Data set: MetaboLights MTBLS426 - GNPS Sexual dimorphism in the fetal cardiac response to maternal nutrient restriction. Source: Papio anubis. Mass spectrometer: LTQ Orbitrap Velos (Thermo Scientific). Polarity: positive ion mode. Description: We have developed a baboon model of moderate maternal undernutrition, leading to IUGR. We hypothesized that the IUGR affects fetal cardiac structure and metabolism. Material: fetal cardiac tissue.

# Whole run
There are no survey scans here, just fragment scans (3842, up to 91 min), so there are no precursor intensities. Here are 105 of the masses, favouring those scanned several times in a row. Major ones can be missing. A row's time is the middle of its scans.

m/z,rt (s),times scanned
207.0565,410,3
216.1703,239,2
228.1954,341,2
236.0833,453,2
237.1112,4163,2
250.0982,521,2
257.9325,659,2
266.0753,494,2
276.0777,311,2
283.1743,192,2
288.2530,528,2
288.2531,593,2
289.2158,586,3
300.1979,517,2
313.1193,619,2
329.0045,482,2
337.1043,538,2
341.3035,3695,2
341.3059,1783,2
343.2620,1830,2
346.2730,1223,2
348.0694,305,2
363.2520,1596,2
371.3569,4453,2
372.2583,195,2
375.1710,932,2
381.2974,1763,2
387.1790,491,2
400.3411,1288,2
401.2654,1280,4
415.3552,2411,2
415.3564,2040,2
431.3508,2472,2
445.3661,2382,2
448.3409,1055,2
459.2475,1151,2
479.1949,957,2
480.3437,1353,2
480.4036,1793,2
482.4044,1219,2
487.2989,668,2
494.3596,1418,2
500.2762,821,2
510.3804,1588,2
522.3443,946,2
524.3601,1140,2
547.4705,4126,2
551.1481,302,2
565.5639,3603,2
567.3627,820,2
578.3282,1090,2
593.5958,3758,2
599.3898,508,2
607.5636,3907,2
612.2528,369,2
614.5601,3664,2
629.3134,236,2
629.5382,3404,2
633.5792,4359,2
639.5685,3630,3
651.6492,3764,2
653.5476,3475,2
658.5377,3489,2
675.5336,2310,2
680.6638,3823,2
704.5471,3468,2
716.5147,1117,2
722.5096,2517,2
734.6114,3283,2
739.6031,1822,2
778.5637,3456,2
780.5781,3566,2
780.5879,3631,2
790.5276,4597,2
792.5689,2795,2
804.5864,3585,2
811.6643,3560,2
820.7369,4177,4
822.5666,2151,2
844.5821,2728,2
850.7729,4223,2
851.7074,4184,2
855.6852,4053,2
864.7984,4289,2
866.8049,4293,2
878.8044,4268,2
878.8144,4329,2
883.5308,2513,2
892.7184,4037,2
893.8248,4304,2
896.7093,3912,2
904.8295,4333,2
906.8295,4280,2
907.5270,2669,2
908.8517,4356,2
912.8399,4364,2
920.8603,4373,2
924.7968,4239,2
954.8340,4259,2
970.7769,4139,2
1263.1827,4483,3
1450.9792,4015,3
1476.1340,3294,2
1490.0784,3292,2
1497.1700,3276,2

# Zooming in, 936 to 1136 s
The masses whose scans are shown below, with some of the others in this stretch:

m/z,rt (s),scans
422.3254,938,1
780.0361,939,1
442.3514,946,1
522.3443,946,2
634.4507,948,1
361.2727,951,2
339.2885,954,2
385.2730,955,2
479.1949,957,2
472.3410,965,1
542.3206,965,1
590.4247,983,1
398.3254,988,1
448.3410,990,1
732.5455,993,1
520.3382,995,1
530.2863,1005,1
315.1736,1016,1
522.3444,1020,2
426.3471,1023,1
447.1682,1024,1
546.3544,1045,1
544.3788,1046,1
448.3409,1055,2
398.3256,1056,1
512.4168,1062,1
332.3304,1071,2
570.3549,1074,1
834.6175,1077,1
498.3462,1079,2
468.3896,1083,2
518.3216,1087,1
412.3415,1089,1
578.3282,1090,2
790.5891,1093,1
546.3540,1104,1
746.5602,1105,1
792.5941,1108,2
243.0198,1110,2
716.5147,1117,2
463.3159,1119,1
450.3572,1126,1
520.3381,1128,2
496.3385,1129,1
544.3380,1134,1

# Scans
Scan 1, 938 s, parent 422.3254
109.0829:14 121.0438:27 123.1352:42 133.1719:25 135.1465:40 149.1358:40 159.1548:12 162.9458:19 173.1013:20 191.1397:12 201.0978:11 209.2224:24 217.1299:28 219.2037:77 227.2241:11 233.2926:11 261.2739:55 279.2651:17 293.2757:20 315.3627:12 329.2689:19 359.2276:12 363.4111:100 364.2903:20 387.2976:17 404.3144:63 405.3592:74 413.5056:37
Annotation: Best ion formula, uncertain: C25H44NO4+. Much of the strong signal is not assigned to this ion.

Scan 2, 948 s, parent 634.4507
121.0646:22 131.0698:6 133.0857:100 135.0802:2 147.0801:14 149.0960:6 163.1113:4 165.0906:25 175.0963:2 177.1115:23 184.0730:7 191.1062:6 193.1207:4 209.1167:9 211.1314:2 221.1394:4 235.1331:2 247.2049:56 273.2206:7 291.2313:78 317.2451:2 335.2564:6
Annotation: Nonoxynol-9, CCCCCCCCCc1ccc(OCCOCCOCCOCCOCCOCCOCCOCCOCCO)cc1 or a close isomer (C33H60O10, [M+NH4]+).
Chance of each structure for C33H60O10 [M+NH4]+:
  Nonoxynol-9, CCCCCCCCCc1ccc(OCCOCCOCCOCCOCCOCCOCCOCCOCCO)cc1, p=46%
  CCC(C)CCC(CC)c1ccc(OCCOCCOCCOCCOCCOCCOCCOCCOCCO)cc1, p=7%
  CCC(C)CC(C)(CC)c1ccc(OCCOCCOCCOCCOCCOCCOCCOCCOCCO)cc1, p=6%
  CCCCCCC(C)(C)c1ccc(OCCOCCOCCOCCOCCOCCOCCOCCOCCO)cc1, p=5%
  none of these, p=36%
Annotated peaks:
  121.0646 C8H9O+
  131.0698 C6H11O3+
  133.0857 C6H13O3+
  147.0801 C10H11O+
  149.0960 C10H13O+
  165.0906 C10H13O2+
  177.1115 C8H17O4+
  191.1062 C12H15O2+
  209.1167 C12H17O3+
  247.2049 C17H27O+
  273.2206 C19H29O+
  291.2313 C19H31O2+
  335.2564 C21H35O3+

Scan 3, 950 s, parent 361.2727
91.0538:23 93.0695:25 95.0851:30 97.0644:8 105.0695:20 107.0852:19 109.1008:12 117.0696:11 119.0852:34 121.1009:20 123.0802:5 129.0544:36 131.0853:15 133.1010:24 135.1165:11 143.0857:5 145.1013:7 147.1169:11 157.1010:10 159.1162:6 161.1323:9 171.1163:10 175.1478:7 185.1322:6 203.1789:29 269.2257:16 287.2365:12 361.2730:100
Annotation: Composition C23H37O3+; not identified further.
Annotated peaks:
  91.0538 C7H7+
  93.0695 C7H9+
  95.0851 C7H11+
  97.0644 C6H9O+
  105.0695 C8H9+
  107.0852 C8H11+
  109.1008 C8H13+
  117.0696 C9H9+
  119.0852 C9H11+
  121.1009 C9H13+
  123.0802 C8H11O+
  129.0544 C6H9O3+
  131.0853 C10H11+
  133.1010 C10H13+
  135.1165 C10H15+
  143.0857 C11H11+
  145.1013 C11H13+
  147.1169 C11H15+
  157.1010 C12H13+
  159.1162 C12H15+
  161.1323 C12H17+
  171.1163 C13H15+ (loss of C10H22O3)
  175.1478 C13H19+ (loss of C10H18O3)
  185.1322 C14H17+ (loss of C9H20O3)
  203.1789 C15H23+ (loss of C8H14O3)
  269.2257 C20H29+ (loss of C3H8O3)
  287.2365 C20H31O+ (loss of C3H6O2)
  361.2730 C23H37O3+ (precursor)

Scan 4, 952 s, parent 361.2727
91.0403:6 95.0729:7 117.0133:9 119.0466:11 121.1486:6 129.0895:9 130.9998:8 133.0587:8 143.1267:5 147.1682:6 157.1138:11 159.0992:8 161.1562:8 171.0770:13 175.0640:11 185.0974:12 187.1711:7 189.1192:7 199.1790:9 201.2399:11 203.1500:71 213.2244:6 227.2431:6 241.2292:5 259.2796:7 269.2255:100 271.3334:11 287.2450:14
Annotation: Best ion formula, uncertain: C23H37O3+. Much of the strong signal is not assigned to this ion.

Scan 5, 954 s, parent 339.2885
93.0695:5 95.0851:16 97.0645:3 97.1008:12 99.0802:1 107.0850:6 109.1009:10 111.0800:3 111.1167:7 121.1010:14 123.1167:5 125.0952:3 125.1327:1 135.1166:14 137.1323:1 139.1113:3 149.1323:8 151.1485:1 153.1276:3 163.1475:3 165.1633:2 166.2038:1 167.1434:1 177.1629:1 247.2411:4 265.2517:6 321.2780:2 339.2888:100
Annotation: Composition C21H39O3+; not identified further.
Annotated peaks:
  93.0695 C7H9+
  95.0851 C7H11+
  97.0645 C6H9O+
  97.1008 C7H13+
  99.0802 C6H11O+
  107.0850 C8H11+
  109.1009 C8H13+
  111.0800 C7H11O+
  111.1167 C8H15+
  121.1010 C9H13+
  123.1167 C9H15+
  125.0952 C8H13O+
  125.1327 C9H17+
  135.1166 C10H15+
  137.1323 C10H17+
  139.1113 C9H15O+
  149.1323 C11H17+ (loss of C10H22O3)
  151.1485 C11H19+ (loss of C10H20O3)
  153.1276 C10H17O+ (loss of C11H22O2)
  163.1475 C12H19+ (loss of C9H20O3)
  165.1633 C12H21+ (loss of C9H18O3)
  167.1434 C11H19O+ (loss of C10H20O2)
  177.1629 C13H21+ (loss of C8H18O3)
  247.2411 C18H31+ (loss of C3H8O3)
  265.2517 C18H33O+ (loss of C3H6O2)
  321.2780 C21H37O2+ (loss of H2O)
  339.2888 C21H39O3+ (precursor)

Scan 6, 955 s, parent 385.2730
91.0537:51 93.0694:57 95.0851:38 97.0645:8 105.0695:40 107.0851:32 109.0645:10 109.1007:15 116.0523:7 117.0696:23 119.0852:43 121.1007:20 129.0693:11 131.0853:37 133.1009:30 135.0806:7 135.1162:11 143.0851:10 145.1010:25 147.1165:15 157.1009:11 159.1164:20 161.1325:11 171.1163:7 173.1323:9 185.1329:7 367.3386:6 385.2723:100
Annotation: Composition C25H37O3+; not identified further.
Annotated peaks:
  91.0537 C7H7+
  93.0694 C7H9+
  95.0851 C7H11+
  97.0645 C6H9O+
  105.0695 C8H9+
  107.0851 C8H11+
  109.0645 C7H9O+
  109.1007 C8H13+
  117.0696 C9H9+
  119.0852 C9H11+
  121.1007 C9H13+
  129.0693 C10H9+
  131.0853 C10H11+
  133.1009 C10H13+
  135.0806 C9H11O+
  135.1162 C10H15+
  143.0851 C11H11+
  145.1010 C11H13+
  147.1165 C11H15+
  157.1009 C12H13+
  159.1164 C12H15+
  161.1325 C12H17+
  171.1163 C13H15+
  173.1323 C13H17+
  185.1329 C14H17+
  385.2723 C25H37O3+ (precursor)

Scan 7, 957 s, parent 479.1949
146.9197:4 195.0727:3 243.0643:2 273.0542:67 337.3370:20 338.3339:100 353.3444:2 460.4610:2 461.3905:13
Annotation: Best ion formula, uncertain: C21H37O8P2+. This scan alone may not settle the call. Much of the strong signal is not assigned to this ion.

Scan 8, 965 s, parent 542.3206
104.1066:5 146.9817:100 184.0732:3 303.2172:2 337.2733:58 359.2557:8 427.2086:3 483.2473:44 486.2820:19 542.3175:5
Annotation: Likely formula C26H50NO7P ([M+Na]+, ion C26H50NNaO7P+).
Annotated peaks:
  104.1066 C5H14NO+
  146.9817 C2H5NaO4P+
  337.2733 C21H37O3+
  483.2473 C23H41NaO7P+ (loss of C3H9N)
  542.3175 C26H50NNaO7P+ (precursor)

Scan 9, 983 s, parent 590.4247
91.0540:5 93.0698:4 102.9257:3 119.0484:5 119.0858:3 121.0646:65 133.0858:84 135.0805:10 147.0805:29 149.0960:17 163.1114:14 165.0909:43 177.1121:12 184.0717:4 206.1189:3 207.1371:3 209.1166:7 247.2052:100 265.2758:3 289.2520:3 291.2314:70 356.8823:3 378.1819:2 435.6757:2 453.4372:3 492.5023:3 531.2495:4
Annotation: Likely formula C31H56O9 ([M+NH4]+, ion C31H60NO9+).
Chance of each structure for C31H56O9 [M+NH4]+:
  CCCCCCCCCc1ccc(OCCOCCOCCOCCOCCOCCOCCOCCO)cc1, p=48%
  CCC(C)CCC(CC)c1ccc(OCCOCCOCCOCCOCCOCCOCCOCCO)cc1, p=4%
  CCCCCCC(C)(C)c1ccc(OCCOCCOCCOCCOCCOCCOCCOCCO)cc1, p=4%
  CCCCC(CCCC)c1ccc(OCCOCCOCCOCCOCCOCCOCCOCCO)cc1, p=3%
  none of these, p=41%
Annotated peaks:
  91.0540 C7H7+
  119.0484 C8H7O+
  121.0646 C8H9O+
  135.0805 C9H11O+
  147.0805 C10H11O+
  149.0960 C10H13O+
  163.1114 C11H15O+
  165.0909 C10H13O2+
  209.1166 C12H17O3+
  247.2052 C17H27O+
  291.2314 C19H31O2+

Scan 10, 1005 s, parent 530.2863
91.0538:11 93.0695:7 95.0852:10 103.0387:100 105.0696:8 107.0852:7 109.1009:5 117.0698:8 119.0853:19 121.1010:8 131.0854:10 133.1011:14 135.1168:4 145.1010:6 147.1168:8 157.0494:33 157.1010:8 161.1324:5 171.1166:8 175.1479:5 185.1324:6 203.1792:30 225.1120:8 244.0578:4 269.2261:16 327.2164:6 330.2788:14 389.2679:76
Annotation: Likely formula C26H44NO8P ([M+H]+, ion C26H45NO8P+). Likely class: Glycerophospholipids.
Chance of each structure for C26H44NO8P [M+H]+:
  CCCCCC=CCC=CCC=CCC=CCCCC(=O)OCC(COP(=O)(O)OCCN)OC=O (in silico), p=7%
  CCCCCC=CCC=CCC=CCC=CCCCC(=O)OC(COC=O)COP(=O)(O)OCCN (in silico), p=6%
  none of these, p=87%
Annotated peaks:
  91.0538 C7H7+
  93.0695 C7H9+
  95.0852 C7H11+
  103.0387 C4H7O3+
  105.0696 C8H9+
  107.0852 C8H11+
  109.1009 C8H13+
  117.0698 C9H9+
  119.0853 C9H11+
  121.1010 C9H13+
  131.0854 C10H11+
  133.1011 C10H13+
  145.1010 C11H13+
  147.1168 C11H15+
  157.0494 C7H9O4+
  157.1010 C12H13+
  161.1324 C12H17+
  171.1166 C13H15+
  175.1479 C13H19+
  185.1324 C14H17+
  203.1792 C15H23+
  225.1120 C12H17O4+
  269.2261 C20H29+
  327.2164 C18H31O5+
  330.2788 C22H36NO+
  389.2679 C24H37O4+ (loss of C2H8NO4P)

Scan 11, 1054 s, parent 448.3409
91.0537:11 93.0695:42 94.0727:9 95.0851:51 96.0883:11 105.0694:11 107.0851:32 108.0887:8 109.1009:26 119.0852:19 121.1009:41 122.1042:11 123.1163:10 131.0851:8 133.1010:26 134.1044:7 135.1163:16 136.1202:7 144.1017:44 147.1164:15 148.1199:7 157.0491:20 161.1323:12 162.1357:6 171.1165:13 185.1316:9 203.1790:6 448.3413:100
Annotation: Composition C27H46NO4+; not identified further.
Annotated peaks:
  91.0537 C7H7+
  93.0695 C7H9+
  95.0851 C7H11+
  105.0694 C8H9+
  107.0851 C8H11+
  109.1009 C8H13+
  119.0852 C9H11+
  121.1009 C9H13+
  123.1163 C9H15+
  131.0851 C10H11+
  133.1010 C10H13+
  135.1163 C10H15+
  144.1017 C7H14NO2+
  147.1164 C11H15+
  157.0491 C7H9O4+
  161.1323 C12H17+
  171.1165 C13H15+
  185.1316 C14H17+
  203.1790 C15H23+
  448.3413 C27H46NO4+ (precursor)

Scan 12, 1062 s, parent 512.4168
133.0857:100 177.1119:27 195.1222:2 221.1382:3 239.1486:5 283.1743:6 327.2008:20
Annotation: Likely formula C26H54O8 ([M+NH4]+, ion C26H58NO8+).
Chance of each structure for C26H54O8 [M+NH4]+:
  Dodecylheptaglycol, CCCCCCCCCCCCOCCOCCOCCOCCOCCOCCOCCO, p=38%
  CCCCCCCCCCC(C)OCCOCCOCCOCCOCCOCCOCCO (in silico), p=4%
  CCCCCCCC(CCCC)OCCOCCOCCOCCOCCOCCOCCO, p=4%
  none of these, p=54%
Annotated peaks:
  133.0857 C6H13O3+
  177.1119 C8H17O4+
  239.1486 C10H23O6+
  283.1743 C12H27O7+
  327.2008 C14H31O8+ (loss of C12H27N)

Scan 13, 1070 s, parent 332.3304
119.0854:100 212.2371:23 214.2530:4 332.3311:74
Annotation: Likely dodecyl-[(4-ethylphenyl)methyl]-dimethylazanium, CCCCCCCCCCCC[N+](C)(C)Cc1ccc(CC)cc1 or a close isomer (C23H42N, [M]+).
Annotated peaks:
  119.0854 C9H11+
  212.2371 C14H30N+ (loss of C9H12)
  214.2530 C14H32N+ (loss of C9H10)
  332.3311 C23H42N+ (precursor)

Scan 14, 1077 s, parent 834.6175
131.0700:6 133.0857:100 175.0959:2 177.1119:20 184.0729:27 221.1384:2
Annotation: Likely formula C41H84O15 ([M+NH4]+, ion C41H88NO15+).
Annotated peaks:
  131.0700 C6H11O3+
  133.0857 C6H13O3+
  177.1119 C8H17O4+

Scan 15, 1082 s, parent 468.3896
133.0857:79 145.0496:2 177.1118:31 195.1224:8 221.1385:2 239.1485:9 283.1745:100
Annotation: Likely formula C24H50O7 ([M+NH4]+, ion C24H54NO7+).
Annotated peaks:
  195.1224 C8H19O5+
  239.1485 C10H23O6+
  283.1745 C12H27O7+ (loss of C12H27N)

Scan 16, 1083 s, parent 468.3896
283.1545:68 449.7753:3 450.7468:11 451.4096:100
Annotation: Composition C24H54NO7+; not identified further. This scan alone may not settle the call. Much of the strong signal is not assigned to this ion.

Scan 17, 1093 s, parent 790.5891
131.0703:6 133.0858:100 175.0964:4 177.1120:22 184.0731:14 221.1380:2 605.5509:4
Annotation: Likely formula C39H80O14 ([M+NH4]+, ion C39H84NO14+).
Chance of each structure for C39H80O14 [M+NH4]+:
  CCCCCCCCCCCCCOCCOCCOCCOCCOCCOCCOCCOCCOCCOCCOCCOCCOCCO, p=29%
  CC(C)CCCCCCCCCCOCCOCCOCCOCCOCCOCCOCCOCCOCCOCCOCCOCCOCCO, p=11%
  none of these, p=60%
Annotated peaks:
  131.0703 C6H11O3+
  133.0858 C6H13O3+
  177.1120 C8H17O4+

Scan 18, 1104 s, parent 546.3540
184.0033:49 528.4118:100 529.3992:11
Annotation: Composition C28H53NO7P+; not identified further. This scan alone may not settle the call. Much of the strong signal is not assigned to this ion.

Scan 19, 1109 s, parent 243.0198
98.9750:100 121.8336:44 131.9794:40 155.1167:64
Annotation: Reads as inorganic or metal-containing ion.

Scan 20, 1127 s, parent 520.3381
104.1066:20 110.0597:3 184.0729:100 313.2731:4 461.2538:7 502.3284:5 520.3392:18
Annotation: [M+H]+ of LPC 18:2, C26H50NO7P (rule-based lipid annotation).
Annotated peaks:
  104.1066 C5H14NO+
  184.0729 C5H15NO4P+
  313.2731 C19H37O3+
  502.3284 C26H49NO6P+ (loss of H2O)
  520.3392 C26H51NO7P+ (precursor)

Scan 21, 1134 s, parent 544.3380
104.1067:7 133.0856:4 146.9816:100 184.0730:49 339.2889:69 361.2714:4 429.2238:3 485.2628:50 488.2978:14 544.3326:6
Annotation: Likely formula C26H52NO7P ([M+Na]+, ion C26H52NNaO7P+).
Annotated peaks:
  104.1067 C5H14NO+
  146.9816 C2H5NaO4P+
  339.2889 C21H39O3+
  485.2628 C23H43NaO7P+ (loss of C3H9N)
  544.3326 C26H52NNaO7P+ (precursor)

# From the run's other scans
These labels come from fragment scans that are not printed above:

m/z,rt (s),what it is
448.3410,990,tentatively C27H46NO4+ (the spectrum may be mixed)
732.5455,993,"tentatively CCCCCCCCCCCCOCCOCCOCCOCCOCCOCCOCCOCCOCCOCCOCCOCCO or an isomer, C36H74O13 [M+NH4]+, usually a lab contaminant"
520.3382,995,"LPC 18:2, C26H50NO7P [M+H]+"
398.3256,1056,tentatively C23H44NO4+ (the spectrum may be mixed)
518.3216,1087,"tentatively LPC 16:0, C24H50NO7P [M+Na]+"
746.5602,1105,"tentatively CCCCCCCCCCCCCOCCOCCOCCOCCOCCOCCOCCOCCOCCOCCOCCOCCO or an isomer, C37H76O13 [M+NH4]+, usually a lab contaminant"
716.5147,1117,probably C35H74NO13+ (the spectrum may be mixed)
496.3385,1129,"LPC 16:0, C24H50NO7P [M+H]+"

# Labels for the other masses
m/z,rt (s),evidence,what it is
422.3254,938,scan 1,tentatively C25H44NO4+ (the spectrum may be mixed)
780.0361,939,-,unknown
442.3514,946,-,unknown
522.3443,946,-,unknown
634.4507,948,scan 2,"Nonoxynol-9 or an isomer, C33H60O10 [M+NH4]+, usually a lab contaminant"
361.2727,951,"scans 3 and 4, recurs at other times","C23H37O3+ (perhaps background, or a peak's tail)"
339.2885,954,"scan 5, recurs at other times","C21H39O3+ (perhaps background, or a peak's tail)"
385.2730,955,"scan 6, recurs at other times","C25H37O3+ (perhaps background, or a peak's tail)"
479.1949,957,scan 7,tentatively C21H37O8P2+ (the spectrum may be mixed)
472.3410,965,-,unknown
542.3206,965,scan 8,probably C26H50NO7P [M+Na]+
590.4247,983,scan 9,probably C31H56O9 [M+NH4]+
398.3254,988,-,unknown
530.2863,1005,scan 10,probably C26H44NO8P [M+H]+
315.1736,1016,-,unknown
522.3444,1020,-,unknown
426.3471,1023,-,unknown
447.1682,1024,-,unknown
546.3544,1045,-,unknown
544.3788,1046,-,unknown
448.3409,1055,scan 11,C27H46NO4+
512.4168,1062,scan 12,probably C26H54O8 [M+NH4]+
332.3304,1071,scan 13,"likely dodecyl-[(4-ethylphenyl)methyl]-dimethylazanium or an isomer, C23H42N [M]+, usually a lab contaminant"
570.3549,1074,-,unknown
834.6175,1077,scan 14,probably C41H84O15 [M+NH4]+
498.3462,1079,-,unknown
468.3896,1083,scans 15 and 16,probably C24H50O7 [M+NH4]+
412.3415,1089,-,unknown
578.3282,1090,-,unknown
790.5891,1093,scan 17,probably C39H80O14 [M+NH4]+
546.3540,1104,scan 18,probably C28H53NO7P+ (the spectrum may be mixed)
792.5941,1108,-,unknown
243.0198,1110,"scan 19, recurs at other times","probably an inorganic or metal-containing ion (perhaps background, or a peak's tail)"
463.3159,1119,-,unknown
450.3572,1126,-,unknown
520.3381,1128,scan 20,"LPC 18:2, C26H50NO7P [M+H]+"
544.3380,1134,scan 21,probably C26H52NO7P [M+Na]+